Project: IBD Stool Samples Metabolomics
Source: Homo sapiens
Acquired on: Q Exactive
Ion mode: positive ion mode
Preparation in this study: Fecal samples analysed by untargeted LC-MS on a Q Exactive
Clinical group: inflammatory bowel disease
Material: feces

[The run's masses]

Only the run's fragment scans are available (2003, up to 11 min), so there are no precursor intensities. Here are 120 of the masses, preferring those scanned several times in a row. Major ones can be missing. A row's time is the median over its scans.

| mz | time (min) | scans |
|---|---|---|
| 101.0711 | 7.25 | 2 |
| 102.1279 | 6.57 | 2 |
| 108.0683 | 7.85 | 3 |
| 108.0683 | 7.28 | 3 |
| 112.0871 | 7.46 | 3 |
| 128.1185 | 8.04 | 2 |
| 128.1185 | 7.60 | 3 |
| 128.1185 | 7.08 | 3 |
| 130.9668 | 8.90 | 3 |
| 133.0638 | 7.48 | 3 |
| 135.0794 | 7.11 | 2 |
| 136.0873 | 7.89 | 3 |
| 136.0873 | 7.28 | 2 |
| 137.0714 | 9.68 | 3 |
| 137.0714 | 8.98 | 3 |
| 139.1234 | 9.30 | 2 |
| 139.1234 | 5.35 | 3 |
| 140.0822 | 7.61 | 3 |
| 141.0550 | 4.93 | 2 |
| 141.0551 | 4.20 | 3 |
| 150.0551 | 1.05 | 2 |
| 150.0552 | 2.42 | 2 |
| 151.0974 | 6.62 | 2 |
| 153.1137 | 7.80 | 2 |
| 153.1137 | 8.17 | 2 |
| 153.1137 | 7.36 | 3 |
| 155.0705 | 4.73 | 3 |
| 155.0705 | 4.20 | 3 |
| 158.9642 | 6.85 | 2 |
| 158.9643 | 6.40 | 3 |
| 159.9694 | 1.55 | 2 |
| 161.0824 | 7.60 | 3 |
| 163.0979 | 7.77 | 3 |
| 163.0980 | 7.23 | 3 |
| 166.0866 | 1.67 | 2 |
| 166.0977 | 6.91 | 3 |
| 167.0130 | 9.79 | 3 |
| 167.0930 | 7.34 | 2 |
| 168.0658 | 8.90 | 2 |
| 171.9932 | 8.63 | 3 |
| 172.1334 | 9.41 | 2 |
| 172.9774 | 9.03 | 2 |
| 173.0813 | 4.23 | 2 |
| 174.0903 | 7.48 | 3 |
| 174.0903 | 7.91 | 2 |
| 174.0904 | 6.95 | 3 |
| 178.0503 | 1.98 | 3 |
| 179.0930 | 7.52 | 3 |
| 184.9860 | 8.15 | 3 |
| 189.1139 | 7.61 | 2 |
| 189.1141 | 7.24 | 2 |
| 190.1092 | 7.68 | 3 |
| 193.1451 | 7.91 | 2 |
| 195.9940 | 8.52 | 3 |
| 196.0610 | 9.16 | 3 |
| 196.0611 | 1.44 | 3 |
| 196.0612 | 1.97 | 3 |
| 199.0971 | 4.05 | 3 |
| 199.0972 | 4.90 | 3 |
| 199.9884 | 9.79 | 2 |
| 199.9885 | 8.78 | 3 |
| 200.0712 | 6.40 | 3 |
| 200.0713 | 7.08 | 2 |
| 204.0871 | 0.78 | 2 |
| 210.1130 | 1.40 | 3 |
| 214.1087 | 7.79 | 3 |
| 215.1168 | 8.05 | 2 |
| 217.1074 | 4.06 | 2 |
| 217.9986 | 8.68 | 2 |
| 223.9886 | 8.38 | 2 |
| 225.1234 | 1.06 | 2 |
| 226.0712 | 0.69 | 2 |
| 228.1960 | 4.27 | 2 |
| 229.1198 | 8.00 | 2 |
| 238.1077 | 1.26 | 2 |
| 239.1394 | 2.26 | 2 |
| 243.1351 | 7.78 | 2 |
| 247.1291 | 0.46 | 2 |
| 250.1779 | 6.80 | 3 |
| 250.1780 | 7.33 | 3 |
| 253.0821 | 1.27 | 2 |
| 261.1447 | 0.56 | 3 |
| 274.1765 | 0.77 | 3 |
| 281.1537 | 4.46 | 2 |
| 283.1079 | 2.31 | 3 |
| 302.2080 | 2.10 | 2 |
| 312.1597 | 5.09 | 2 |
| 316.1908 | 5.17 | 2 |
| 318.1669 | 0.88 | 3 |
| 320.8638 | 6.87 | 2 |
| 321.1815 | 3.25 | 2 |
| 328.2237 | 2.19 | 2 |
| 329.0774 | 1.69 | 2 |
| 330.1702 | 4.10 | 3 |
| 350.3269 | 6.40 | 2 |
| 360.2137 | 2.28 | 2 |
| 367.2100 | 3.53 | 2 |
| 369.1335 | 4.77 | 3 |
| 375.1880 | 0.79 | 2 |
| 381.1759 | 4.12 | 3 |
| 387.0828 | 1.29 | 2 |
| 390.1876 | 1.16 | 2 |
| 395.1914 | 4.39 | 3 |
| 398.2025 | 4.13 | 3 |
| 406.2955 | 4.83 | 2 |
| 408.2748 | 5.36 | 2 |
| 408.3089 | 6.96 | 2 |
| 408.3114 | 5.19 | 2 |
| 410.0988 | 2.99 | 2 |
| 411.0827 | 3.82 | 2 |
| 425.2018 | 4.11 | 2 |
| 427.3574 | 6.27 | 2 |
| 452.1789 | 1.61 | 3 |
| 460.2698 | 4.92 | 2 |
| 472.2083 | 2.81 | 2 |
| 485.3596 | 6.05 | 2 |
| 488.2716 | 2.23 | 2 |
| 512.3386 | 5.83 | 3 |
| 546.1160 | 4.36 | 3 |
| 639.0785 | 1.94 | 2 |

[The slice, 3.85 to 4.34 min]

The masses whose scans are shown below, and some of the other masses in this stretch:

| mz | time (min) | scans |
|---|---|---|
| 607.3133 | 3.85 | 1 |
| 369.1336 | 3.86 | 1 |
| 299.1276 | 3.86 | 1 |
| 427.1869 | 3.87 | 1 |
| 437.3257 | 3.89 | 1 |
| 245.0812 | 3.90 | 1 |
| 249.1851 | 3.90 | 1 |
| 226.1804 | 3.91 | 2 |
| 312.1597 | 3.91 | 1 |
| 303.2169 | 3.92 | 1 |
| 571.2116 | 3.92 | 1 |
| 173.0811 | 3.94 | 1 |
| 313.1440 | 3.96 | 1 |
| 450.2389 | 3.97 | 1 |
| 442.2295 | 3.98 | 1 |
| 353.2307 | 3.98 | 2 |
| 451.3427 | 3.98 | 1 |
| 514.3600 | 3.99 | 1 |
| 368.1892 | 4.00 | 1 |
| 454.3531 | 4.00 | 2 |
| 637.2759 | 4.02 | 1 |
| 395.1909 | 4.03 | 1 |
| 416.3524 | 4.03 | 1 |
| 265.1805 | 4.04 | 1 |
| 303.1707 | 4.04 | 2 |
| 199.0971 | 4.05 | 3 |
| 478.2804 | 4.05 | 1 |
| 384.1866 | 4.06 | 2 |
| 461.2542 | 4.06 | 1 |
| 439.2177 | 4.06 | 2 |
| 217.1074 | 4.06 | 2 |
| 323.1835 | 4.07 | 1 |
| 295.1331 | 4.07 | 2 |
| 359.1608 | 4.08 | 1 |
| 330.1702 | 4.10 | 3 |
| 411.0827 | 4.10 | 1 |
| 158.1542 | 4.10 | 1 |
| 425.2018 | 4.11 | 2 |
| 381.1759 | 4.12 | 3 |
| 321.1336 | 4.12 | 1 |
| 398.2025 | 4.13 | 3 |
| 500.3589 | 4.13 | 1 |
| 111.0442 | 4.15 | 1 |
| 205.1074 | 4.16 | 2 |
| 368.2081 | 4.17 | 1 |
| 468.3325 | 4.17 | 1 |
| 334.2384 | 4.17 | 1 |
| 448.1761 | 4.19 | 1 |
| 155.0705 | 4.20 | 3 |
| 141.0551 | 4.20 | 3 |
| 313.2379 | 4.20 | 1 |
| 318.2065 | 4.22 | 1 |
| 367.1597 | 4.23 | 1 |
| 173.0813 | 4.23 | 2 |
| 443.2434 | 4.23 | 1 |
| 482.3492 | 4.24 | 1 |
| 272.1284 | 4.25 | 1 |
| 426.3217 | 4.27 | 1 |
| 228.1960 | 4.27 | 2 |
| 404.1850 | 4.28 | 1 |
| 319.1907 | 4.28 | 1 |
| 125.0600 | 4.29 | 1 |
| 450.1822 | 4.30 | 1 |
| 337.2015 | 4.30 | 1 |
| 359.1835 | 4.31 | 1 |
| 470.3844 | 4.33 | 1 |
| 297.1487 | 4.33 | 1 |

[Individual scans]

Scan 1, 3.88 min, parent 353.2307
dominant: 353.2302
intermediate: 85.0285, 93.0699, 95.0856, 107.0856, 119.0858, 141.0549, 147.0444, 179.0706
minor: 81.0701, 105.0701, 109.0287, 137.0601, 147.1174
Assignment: Ion formula probably C18H34NaO5+. This scan alone may not settle the call.
Annotated peaks:
353.2302: C18H34NaO5+ (precursor)
147.1174: C11H15+
141.0549: C7H9O3+
137.0601: C8H9O2+
119.0858: C9H11+
109.0287: C6H5O2+
107.0856: C8H11+
105.0701: C8H9+
95.0856: C7H11+
93.0699: C7H9+
85.0285: C4H5O2+
81.0701: C6H9+

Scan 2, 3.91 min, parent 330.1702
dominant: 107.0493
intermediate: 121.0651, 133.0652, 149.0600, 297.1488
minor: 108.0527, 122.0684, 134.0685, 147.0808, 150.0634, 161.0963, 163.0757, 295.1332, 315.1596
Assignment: Composition C19H24NO4+; not identified further.
Annotated peaks:
295.1332: C19H19O3+
161.0963: C11H13O+
149.0600: C9H9O2+
147.0808: C10H11O+
133.0652: C9H9O+
121.0651: C8H9O+
107.0493: C7H7O+

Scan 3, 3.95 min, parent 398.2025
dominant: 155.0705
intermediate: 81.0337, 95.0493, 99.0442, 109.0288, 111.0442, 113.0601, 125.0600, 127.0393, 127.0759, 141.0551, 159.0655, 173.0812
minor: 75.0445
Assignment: C16H32NO10+; most likely C16H28O10 as [M+NH4]+. No structure assigned.
Annotated peaks:
173.0812: C8H13O4+
159.0655: C7H11O4+
155.0705: C8H11O3+
141.0551: C7H9O3+
127.0759: C7H11O2+
127.0393: C6H7O3+
125.0600: C7H9O2+
113.0601: C6H9O2+
111.0442: C6H7O2+
109.0288: C6H5O2+
99.0442: C5H7O2+
95.0493: C6H7O+
81.0337: C5H5O+
75.0445: C3H7O2+

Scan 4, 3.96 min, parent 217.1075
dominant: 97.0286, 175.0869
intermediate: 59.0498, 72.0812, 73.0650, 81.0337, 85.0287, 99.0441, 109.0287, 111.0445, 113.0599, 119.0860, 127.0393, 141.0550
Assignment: Composition C10H17O5+; not identified further.
Annotated peaks:
141.0550: C7H9O3+
127.0393: C6H7O3+
119.0860: C9H11+
113.0599: C6H9O2+
111.0445: C6H7O2+
109.0287: C6H5O2+
99.0441: C5H7O2+
97.0286: C5H5O2+
85.0287: C4H5O2+
81.0337: C5H5O+
73.0650: C4H9O+
59.0498: C3H7O+

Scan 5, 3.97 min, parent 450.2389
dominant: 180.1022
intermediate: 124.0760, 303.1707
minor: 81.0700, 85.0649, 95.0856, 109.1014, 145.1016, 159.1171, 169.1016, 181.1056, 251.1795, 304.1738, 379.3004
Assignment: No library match. Ranked ion formulas (unconfirmed): C26H32N3O4+, score 0.67. The first would be C26H31N3O4 as [M+H]+. Under C26H32N3O4+: assigned ions: 303.1707 C17H23N2O3+, 251.1795 C19H23+, 180.1022 C10H14NO2+, 145.1016 C11H13+, 124.0760 C7H10NO+, 109.1014 C8H13+, 95.0856 C7H11+, 85.0649 C5H9O+, 81.0700 C6H9+.

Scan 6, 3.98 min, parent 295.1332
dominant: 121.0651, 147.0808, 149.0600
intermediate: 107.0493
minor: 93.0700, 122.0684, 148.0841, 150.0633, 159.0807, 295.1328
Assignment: Composition C19H19O3+; not identified further.
Annotated peaks:
295.1328: C19H19O3+ (precursor)
159.0807: C11H11O+
149.0600: C9H9O2+
147.0808: C10H11O+
121.0651: C8H9O+
107.0493: C7H7O+

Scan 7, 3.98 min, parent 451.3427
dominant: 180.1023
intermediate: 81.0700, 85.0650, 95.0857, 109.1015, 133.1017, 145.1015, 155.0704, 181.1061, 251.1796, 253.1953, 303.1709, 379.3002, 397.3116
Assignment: C27H47O5+; most likely C27H46O5 as [M+H]+. No structure assigned. Class: Steroids and steroid derivatives. This scan alone may not settle the call.
Annotated peaks:
397.3116: C27H41O2+
379.3002: C27H39O+
155.0704: C8H11O3+
145.1015: C11H13+
133.1017: C10H13+
109.1015: C8H13+
95.0857: C7H11+
85.0650: C5H9O+
81.0700: C6H9+

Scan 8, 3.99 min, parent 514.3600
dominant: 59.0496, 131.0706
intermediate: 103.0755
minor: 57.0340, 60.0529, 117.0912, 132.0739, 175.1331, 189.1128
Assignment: C24H52NO10+; most likely C24H48O10 as [M+NH4]+. No structure assigned.
Chance of each structure for C24H48O10 [M+NH4]+:
CC(O)COC(C)COC(C)COC(C)COC(C)COC(C)COC(C)COC(C)C(=O)O (in silico), p=0.16
CC(O)COC(C)COC(C)COC(C)C(=O)OC(C)COC(C)COC(C)COC(C)CO, p=0.08
CC(O)COC(C)COC(C)COC(C)COC(C)COC(C)COC(C)COCCC(=O)O, p=0.04
none of these, p=0.72
Annotated peaks:
131.0706: C6H11O3+
117.0912: C6H13O2+
103.0755: C5H11O2+
59.0496: C3H7O+

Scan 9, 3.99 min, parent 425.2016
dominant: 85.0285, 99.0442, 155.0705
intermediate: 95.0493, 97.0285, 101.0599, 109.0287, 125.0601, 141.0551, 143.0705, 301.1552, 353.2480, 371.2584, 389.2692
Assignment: Ion formula probably C18H33O11+. This ion alone may not settle the call.
Annotated peaks:
155.0705: C8H11O3+
143.0705: C7H11O3+
141.0551: C7H9O3+
125.0601: C7H9O2+
109.0287: C6H5O2+
101.0599: C5H9O2+
99.0442: C5H7O2+
97.0285: C5H5O2+
95.0493: C6H7O+
85.0285: C4H5O2+

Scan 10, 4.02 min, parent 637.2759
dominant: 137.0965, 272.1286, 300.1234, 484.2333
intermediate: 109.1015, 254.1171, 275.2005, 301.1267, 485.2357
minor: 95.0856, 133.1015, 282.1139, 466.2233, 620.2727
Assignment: Ion formula probably C34H41N2O10+.
Annotated peaks:
484.2333: C27H34NO7+
466.2233: C27H32NO6+
300.1234: C17H18NO4+
282.1139: C17H16NO3+
275.2005: C18H27O2+
272.1286: C16H18NO3+
254.1171: C16H16NO2+
137.0965: C9H13O+
133.1015: C10H13+
109.1015: C8H13+
95.0856: C7H11+

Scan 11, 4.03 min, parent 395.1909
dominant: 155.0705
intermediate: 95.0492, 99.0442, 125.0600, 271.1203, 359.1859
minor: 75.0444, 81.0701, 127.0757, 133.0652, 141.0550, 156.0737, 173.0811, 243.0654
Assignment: C17H31O10+; most likely C17H30O10 as [M+H]+. No structure assigned.
Chance of each structure for C17H30O10 [M+H]+:
COCC1OC(OC2C3COC(O3)C(OC)C2OC)C(OC)C(OC)C1O (in silico), p=0.10
COCC1OC(OC2C3COC(O3)C(O)C2OC)C(OC)C(OC)C1OC (in silico), p=0.03
COCC1OC(OC2C=C(OC)C(O)OC2CO)C(OC)C(OC)C1OC, p=0.03
COCC1OC(OC2C3COC(O3)C(OC)C2OC)C(O)C(OC)C1OC (in silico), p=0.03
none of these, p=0.81
Annotated peaks:
173.0811: C8H13O4+
155.0705: C8H11O3+
141.0550: C7H9O3+
133.0652: C9H9O+
127.0757: C7H11O2+
125.0600: C7H9O2+
99.0442: C5H7O2+
95.0492: C6H7O+
81.0701: C6H9+
75.0444: C3H7O2+

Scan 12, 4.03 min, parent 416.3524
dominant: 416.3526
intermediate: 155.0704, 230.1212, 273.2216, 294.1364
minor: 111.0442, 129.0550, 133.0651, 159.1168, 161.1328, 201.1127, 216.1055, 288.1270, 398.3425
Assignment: Composition C27H46NO2+; not identified further.
Annotated peaks:
416.3526: C27H46NO2+ (precursor)
398.3425: C27H44NO+
273.2216: C19H29O+
161.1328: C12H17+
159.1168: C12H15+
133.0651: C9H9O+
111.0442: C6H7O2+

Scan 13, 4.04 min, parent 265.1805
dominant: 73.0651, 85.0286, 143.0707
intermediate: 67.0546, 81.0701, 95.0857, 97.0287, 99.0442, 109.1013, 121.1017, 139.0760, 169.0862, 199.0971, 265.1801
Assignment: Ion formula probably C16H25O3+.
Annotated peaks:
265.1801: C16H25O3+ (precursor)
169.0862: C9H13O3+
143.0707: C7H11O3+
139.0760: C8H11O2+
121.1017: C9H13+
109.1013: C8H13+
99.0442: C5H7O2+
97.0287: C5H5O2+
95.0857: C7H11+
85.0286: C4H5O2+
81.0701: C6H9+
73.0651: C4H9O+
67.0546: C5H7+

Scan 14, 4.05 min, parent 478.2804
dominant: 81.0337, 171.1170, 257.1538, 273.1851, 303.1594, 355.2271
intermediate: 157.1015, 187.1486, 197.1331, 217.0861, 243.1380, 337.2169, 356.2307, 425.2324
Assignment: C26H40NO7+; most likely C26H36O7 as [M+NH4]+. No structure assigned.
Annotated peaks:
425.2324: C26H33O5+
355.2271: C23H31O3+
337.2169: C23H29O2+
303.1594: C18H23O4+
273.1851: C18H25O2+
257.1538: C17H21O2+
243.1380: C16H19O2+
217.0861: C13H13O3+
197.1331: C15H17+
187.1486: C14H19+
171.1170: C13H15+
157.1015: C12H13+
81.0337: C5H5O+

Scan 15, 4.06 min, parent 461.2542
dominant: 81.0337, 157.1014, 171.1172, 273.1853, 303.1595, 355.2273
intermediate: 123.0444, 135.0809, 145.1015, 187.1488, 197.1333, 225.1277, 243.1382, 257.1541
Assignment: Appears at about the same time as scan 14, and together they fit one molecule, C26H36O7, as [M+NH4]+ there and [M+H]+ here. So this ion is probably C26H37O7+.
Annotated peaks:
355.2273: C23H31O3+
303.1595: C18H23O4+
273.1853: C18H25O2+
257.1541: C17H21O2+
243.1382: C16H19O2+
225.1277: C16H17O+
197.1333: C15H17+
187.1488: C14H19+
171.1172: C13H15+
157.1014: C12H13+
145.1015: C11H13+
135.0809: C9H11O+
123.0444: C7H7O2+
81.0337: C5H5O+

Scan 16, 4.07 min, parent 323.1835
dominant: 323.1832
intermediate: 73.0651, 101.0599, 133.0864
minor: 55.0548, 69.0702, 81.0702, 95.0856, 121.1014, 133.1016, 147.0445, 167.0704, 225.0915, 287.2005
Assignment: C16H28NaO5+; most likely C16H28O5 as [M+Na]+. No structure assigned. This ion alone may not settle the call.
Annotated peaks:
323.1832: C16H28NaO5+ (precursor)
167.0704: C9H11O3+
147.0445: C9H7O2+
133.1016: C10H13+
133.0864: C6H13O3+
121.1014: C9H13+
101.0599: C5H9O2+
95.0856: C7H11+
81.0702: C6H9+
73.0651: C4H9O+
69.0702: C5H9+
55.0548: C4H7+

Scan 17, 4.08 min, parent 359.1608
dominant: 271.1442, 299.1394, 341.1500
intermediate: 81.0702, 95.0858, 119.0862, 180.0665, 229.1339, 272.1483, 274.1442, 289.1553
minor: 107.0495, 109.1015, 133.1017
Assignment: Ion formula probably C19H23N2O5+.
Annotated peaks:
341.1500: C19H21N2O4+
299.1394: C17H19N2O3+
289.1553: C16H21N2O3+
274.1442: C16H20NO3+
271.1442: C16H19N2O2+
229.1339: C14H17N2O+
180.0665: C9H10NO3+
133.1017: C10H13+
119.0862: C9H11+
109.1015: C8H13+
107.0495: C7H7O+
95.0858: C7H11+
81.0702: C6H9+

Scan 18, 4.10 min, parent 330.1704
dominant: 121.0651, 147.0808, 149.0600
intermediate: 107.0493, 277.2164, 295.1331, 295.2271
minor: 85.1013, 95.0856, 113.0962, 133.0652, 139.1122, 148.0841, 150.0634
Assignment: C19H24NO4+; most likely C19H20O4 as [M+NH4]+. No structure assigned.
Chance of each structure for C19H20O4 [M+NH4]+:
O=C(CCc1cccc(O)c1)CC(=O)CCc1cccc(O)c1 (in silico), p=0.21
none of these, p=0.79
Annotated peaks:
295.1331: C19H19O3+
149.0600: C9H9O2+
147.0808: C10H11O+
139.1122: C9H15O+
133.0652: C9H9O+
121.0651: C8H9O+
113.0962: C7H13O+
107.0493: C7H7O+
95.0856: C7H11+
85.1013: C6H13+

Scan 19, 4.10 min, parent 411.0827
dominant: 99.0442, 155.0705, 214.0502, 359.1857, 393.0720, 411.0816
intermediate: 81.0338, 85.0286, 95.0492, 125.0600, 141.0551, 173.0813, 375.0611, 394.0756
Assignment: C20H15N2O8+; most likely C20H14N2O8 as [M+H]+. No structure assigned. This scan alone may not settle the call.
Annotated peaks:
411.0816: C20H15N2O8+ (precursor)
393.0720: C20H13N2O7+
375.0611: C20H11N2O6+
214.0502: C12H8NO3+
99.0442: C5H7O2+
95.0492: C6H7O+
85.0286: C4H5O2+
81.0338: C5H5O+

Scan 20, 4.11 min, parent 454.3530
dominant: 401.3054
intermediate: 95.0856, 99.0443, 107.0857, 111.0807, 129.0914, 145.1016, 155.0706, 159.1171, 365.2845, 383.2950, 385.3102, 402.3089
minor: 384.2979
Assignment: C26H48NO5+; most likely C26H44O5 as [M+NH4]+. No structure assigned. Class: Steroids and steroid derivatives.
Annotated peaks:
401.3054: C26H41O3+
383.2950: C26H39O2+
365.2845: C26H37O+
159.1171: C12H15+
155.0706: C8H11O3+
145.1016: C11H13+
129.0914: C7H13O2+
111.0807: C7H11O+
107.0857: C8H11+
99.0443: C5H7O2+
95.0856: C7H11+

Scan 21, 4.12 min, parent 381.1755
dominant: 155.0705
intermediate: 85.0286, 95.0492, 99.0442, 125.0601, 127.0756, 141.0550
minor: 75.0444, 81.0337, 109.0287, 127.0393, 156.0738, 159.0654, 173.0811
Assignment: Elutes with scan 3, and the two masses fit one molecule, C16H28O10, as [M+NH4]+ there and [M+H]+ here. So this ion is probably C16H29O10+.
Annotated peaks:
173.0811: C8H13O4+
159.0654: C7H11O4+
155.0705: C8H11O3+
141.0550: C7H9O3+
127.0756: C7H11O2+
127.0393: C6H7O3+
125.0601: C7H9O2+
109.0287: C6H5O2+
99.0442: C5H7O2+
95.0492: C6H7O+
85.0286: C4H5O2+
81.0337: C5H5O+
75.0444: C3H7O2+

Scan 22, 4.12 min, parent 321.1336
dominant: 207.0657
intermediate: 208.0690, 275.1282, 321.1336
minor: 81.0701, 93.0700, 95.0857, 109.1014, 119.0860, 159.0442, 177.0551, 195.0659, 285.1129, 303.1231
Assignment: C17H20O6, [M+H]+: mycophenolic acid or an isomer (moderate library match). COc1c(C)c2c(c(O)c1CC=C(C)CCC(=O)O)C(=O)OC2. Belongs to Isocoumarans.
Annotated peaks:
321.1336: C17H21O6+ (precursor)
303.1231: C17H19O5+
285.1129: C17H17O4+
275.1282: C16H19O4+
207.0657: C11H11O4+
195.0659: C10H11O4+
177.0551: C10H9O3+
159.0442: C10H7O2+

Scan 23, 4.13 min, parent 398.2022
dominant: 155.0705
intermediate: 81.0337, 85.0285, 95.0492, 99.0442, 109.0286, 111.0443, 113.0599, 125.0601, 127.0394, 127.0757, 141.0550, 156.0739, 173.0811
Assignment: Composition C16H32NO10+; not identified further. This ion alone may not settle the call.
Annotated peaks:
173.0811: C8H13O4+
155.0705: C8H11O3+
141.0550: C7H9O3+
127.0757: C7H11O2+
127.0394: C6H7O3+
125.0601: C7H9O2+
113.0599: C6H9O2+
111.0443: C6H7O2+
109.0286: C6H5O2+
99.0442: C5H7O2+
95.0492: C6H7O+
85.0285: C4H5O2+
81.0337: C5H5O+

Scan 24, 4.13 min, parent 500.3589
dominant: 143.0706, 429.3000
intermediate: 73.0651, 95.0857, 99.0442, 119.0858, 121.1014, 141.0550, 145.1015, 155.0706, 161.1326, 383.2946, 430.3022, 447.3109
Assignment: Ion formula probably C27H50NO7+.
Annotated peaks:
447.3109: C27H43O5+
429.3000: C27H41O4+
383.2946: C26H39O2+
161.1326: C12H17+
155.0706: C8H11O3+
145.1015: C11H13+
143.0706: C7H11O3+
141.0550: C7H9O3+
121.1014: C9H13+
119.0858: C9H11+
99.0442: C5H7O2+
95.0857: C7H11+
73.0651: C4H9O+

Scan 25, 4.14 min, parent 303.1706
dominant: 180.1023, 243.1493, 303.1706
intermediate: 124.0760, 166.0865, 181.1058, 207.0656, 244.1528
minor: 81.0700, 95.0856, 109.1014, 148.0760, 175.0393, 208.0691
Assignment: C17H23N2O3+; most likely C17H22N2O3 as [M+H]+. No structure assigned. Class: Tetrapyrroles and derivatives.
Chance of each structure for C17H22N2O3 [M+H]+:
CCC1=C(C)C(=O)NC1=Cc1[nH]c(C)c(CCC(=O)O)c1C, p=0.15
none of these, p=0.85
Annotated peaks:
303.1706: C17H23N2O3+ (precursor)
243.1493: C15H19N2O+
180.1023: C10H14NO2+
175.0393: C10H7O3+
166.0865: C9H12NO2+
148.0760: C9H10NO+
124.0760: C7H10NO+
109.1014: C8H13+
95.0856: C7H11+
81.0700: C6H9+

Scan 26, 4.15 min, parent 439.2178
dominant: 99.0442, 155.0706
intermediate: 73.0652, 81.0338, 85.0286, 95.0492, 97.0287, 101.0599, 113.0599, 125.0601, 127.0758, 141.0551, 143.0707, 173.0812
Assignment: C19H35O11+; most likely C19H34O11 as [M+H]+. No structure assigned.
Annotated peaks:
173.0812: C8H13O4+
155.0706: C8H11O3+
143.0707: C7H11O3+
141.0551: C7H9O3+
127.0758: C7H11O2+
125.0601: C7H9O2+
113.0599: C6H9O2+
101.0599: C5H9O2+
99.0442: C5H7O2+
97.0287: C5H5O2+
95.0492: C6H7O+
85.0286: C4H5O2+
81.0338: C5H5O+
73.0652: C4H9O+

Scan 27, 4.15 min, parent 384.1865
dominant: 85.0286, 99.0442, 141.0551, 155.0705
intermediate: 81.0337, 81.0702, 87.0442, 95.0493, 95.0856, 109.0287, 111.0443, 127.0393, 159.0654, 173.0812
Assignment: C15H30NO10+; most likely C15H26O10 as [M+NH4]+. No structure assigned.
Annotated peaks:
173.0812: C8H13O4+
159.0654: C7H11O4+
155.0705: C8H11O3+
141.0551: C7H9O3+
127.0393: C6H7O3+
111.0443: C6H7O2+
109.0287: C6H5O2+
99.0442: C5H7O2+
95.0856: C7H11+
95.0493: C6H7O+
87.0442: C4H7O2+
85.0286: C4H5O2+
81.0702: C6H9+
81.0337: C5H5O+

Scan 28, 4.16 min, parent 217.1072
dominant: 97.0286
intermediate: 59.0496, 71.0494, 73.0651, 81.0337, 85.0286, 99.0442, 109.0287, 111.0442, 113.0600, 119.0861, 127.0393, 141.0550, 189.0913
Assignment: Composition C10H17O5+; not identified further.
Annotated peaks:
141.0550: C7H9O3+
127.0393: C6H7O3+
119.0861: C9H11+
113.0600: C6H9O2+
111.0442: C6H7O2+
109.0287: C6H5O2+
99.0442: C5H7O2+
97.0286: C5H5O2+
85.0286: C4H5O2+
81.0337: C5H5O+
73.0651: C4H9O+
71.0494: C4H7O+
59.0496: C3H7O+

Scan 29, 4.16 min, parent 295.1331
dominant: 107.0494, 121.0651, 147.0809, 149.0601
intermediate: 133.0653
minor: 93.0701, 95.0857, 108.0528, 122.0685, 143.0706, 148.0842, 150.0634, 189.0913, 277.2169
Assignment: Comes out with scan 18, and the two masses fit one molecule, C19H20O4, as [M+NH4]+ there and [M+H-H2O]+ here. So this ion is probably C19H19O3+.
Annotated peaks:
189.0913: C12H13O2+
149.0601: C9H9O2+
147.0809: C10H11O+
143.0706: C7H11O3+
133.0653: C9H9O+
121.0651: C8H9O+
107.0494: C7H7O+
95.0857: C7H11+
93.0701: C7H9+

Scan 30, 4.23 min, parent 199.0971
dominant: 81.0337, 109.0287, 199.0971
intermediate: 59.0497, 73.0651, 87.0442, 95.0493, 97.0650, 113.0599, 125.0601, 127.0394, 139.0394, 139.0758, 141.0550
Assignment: Composition C10H15O4+; not identified further.
Annotated peaks:
199.0971: C10H15O4+ (precursor)
141.0550: C7H9O3+
139.0758: C8H11O2+
139.0394: C7H7O3+
127.0394: C6H7O3+
125.0601: C7H9O2+
113.0599: C6H9O2+
109.0287: C6H5O2+
97.0650: C6H9O+
95.0493: C6H7O+
87.0442: C4H7O2+
81.0337: C5H5O+
73.0651: C4H9O+
59.0497: C3H7O+

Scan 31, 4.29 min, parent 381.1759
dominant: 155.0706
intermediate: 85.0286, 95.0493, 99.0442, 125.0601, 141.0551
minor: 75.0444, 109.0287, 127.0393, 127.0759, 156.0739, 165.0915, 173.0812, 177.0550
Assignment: This mass peaks at the same time as that of scan 3, and together they fit one molecule, C16H28O10, as [M+NH4]+ there and [M+H]+ here. That would make the ion C16H29O10+.
Annotated peaks:
177.0550: C10H9O3+
173.0812: C8H13O4+
165.0915: C10H13O2+
155.0706: C8H11O3+
141.0551: C7H9O3+
127.0759: C7H11O2+
127.0393: C6H7O3+
125.0601: C7H9O2+
109.0287: C6H5O2+
99.0442: C5H7O2+
95.0493: C6H7O+
85.0286: C4H5O2+
75.0444: C3H7O2+

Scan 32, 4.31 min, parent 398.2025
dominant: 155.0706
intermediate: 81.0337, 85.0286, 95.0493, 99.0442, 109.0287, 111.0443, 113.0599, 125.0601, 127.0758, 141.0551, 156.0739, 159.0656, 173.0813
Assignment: C16H32NO10+; most likely C16H28O10 as [M+NH4]+. No structure assigned.
Annotated peaks:
173.0813: C8H13O4+
159.0656: C7H11O4+
155.0706: C8H11O3+
141.0551: C7H9O3+
127.0758: C7H11O2+
125.0601: C7H9O2+
113.0599: C6H9O2+
111.0443: C6H7O2+
109.0287: C6H5O2+
99.0442: C5H7O2+
95.0493: C6H7O+
85.0286: C4H5O2+
81.0337: C5H5O+

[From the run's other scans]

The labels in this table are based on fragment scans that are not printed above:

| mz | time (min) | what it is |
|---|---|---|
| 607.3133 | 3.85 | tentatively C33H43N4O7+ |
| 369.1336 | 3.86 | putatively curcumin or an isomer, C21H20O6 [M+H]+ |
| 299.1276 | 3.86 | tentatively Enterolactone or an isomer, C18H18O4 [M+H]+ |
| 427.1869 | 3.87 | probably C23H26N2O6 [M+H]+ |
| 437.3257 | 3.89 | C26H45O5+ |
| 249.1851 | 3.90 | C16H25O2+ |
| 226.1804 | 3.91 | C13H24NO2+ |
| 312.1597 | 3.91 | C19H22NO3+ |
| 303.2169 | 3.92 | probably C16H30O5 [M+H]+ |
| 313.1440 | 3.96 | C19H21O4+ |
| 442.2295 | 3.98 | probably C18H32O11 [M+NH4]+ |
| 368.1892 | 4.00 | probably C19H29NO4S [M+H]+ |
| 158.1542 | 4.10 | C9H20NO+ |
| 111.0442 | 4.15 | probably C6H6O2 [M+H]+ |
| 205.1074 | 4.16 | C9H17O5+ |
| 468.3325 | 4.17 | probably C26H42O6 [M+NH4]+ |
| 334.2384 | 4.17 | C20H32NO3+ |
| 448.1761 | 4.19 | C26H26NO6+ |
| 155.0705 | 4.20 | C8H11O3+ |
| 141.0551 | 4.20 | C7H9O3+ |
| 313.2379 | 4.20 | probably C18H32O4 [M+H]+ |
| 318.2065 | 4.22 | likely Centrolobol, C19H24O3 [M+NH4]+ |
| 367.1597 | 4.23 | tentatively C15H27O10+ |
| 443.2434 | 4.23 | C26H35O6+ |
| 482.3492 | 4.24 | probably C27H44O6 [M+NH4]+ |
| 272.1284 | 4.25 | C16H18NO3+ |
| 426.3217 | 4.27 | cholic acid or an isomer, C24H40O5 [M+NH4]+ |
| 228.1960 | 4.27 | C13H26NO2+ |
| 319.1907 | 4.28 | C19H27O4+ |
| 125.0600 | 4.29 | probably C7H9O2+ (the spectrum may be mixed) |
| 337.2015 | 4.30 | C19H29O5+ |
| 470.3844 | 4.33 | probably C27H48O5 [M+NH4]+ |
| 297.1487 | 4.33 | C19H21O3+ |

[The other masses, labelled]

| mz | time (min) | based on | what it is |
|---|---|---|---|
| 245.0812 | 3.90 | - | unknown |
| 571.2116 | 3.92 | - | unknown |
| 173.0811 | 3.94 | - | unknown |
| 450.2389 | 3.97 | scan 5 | unknown |
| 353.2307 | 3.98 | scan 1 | tentatively C18H34NaO5+ |
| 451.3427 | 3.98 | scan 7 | probably C27H46O5 [M+H]+ |
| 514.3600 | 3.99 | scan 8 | probably C24H48O10 [M+NH4]+ |
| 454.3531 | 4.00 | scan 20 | probably C26H44O5 [M+NH4]+ |
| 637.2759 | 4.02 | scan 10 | tentatively C34H41N2O10+ |
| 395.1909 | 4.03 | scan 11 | probably C17H30O10 [M+H]+ |
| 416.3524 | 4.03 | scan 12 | C27H46NO2+ |
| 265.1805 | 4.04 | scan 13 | tentatively C16H25O3+ |
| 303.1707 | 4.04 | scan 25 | probably C17H22N2O3 [M+H]+ |
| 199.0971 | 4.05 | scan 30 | C10H15O4+ |
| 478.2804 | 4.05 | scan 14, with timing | probably [M+NH4]+ of the molecule that gives 461.2542 (C26H36O7) |
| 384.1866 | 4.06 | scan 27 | probably C15H26O10 [M+NH4]+ |
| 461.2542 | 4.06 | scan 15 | probably C26H36O7 [M+H]+ |
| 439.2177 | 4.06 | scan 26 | probably C19H34O11 [M+H]+ |
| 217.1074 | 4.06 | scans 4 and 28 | C10H17O5+ |
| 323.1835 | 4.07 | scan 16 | probably C16H28O5 [M+Na]+ |
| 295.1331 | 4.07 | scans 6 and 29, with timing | probably [M+H-H2O]+ of the molecule that gives 330.1702 (C19H20O4) |
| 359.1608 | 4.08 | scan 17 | tentatively C19H23N2O5+ |
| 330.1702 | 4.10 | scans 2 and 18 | probably C19H20O4 [M+NH4]+ |
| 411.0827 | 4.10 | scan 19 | probably C20H14N2O8 [M+H]+ |
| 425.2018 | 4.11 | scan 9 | tentatively C18H33O11+ |
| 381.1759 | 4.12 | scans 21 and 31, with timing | probably [M+H]+ of the molecule that gives 398.2025 (C16H28O10) |
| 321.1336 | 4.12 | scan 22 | tentatively mycophenolic acid or an isomer, C17H20O6 [M+H]+ |
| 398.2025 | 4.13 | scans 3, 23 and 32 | probably C16H28O10 [M+NH4]+ |
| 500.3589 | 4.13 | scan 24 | tentatively C27H50NO7+ |
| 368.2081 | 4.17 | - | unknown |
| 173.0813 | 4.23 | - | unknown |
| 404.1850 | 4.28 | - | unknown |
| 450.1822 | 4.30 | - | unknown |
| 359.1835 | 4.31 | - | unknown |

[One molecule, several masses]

- At 4.06 min, 2 masses probably come from one molecule, C26H36O7: 461.2542 [M+H]+ and 478.2804 [M+NH4]+.
- At 4.10 min, 2 masses probably come from one molecule, C19H20O4: 330.1702 [M+NH4]+ and 295.1331 [M+H-H2O]+.
- At 4.13 min, 2 masses probably come from one molecule, C16H28O10: 398.2025 [M+NH4]+ and 381.1759 [M+H]+.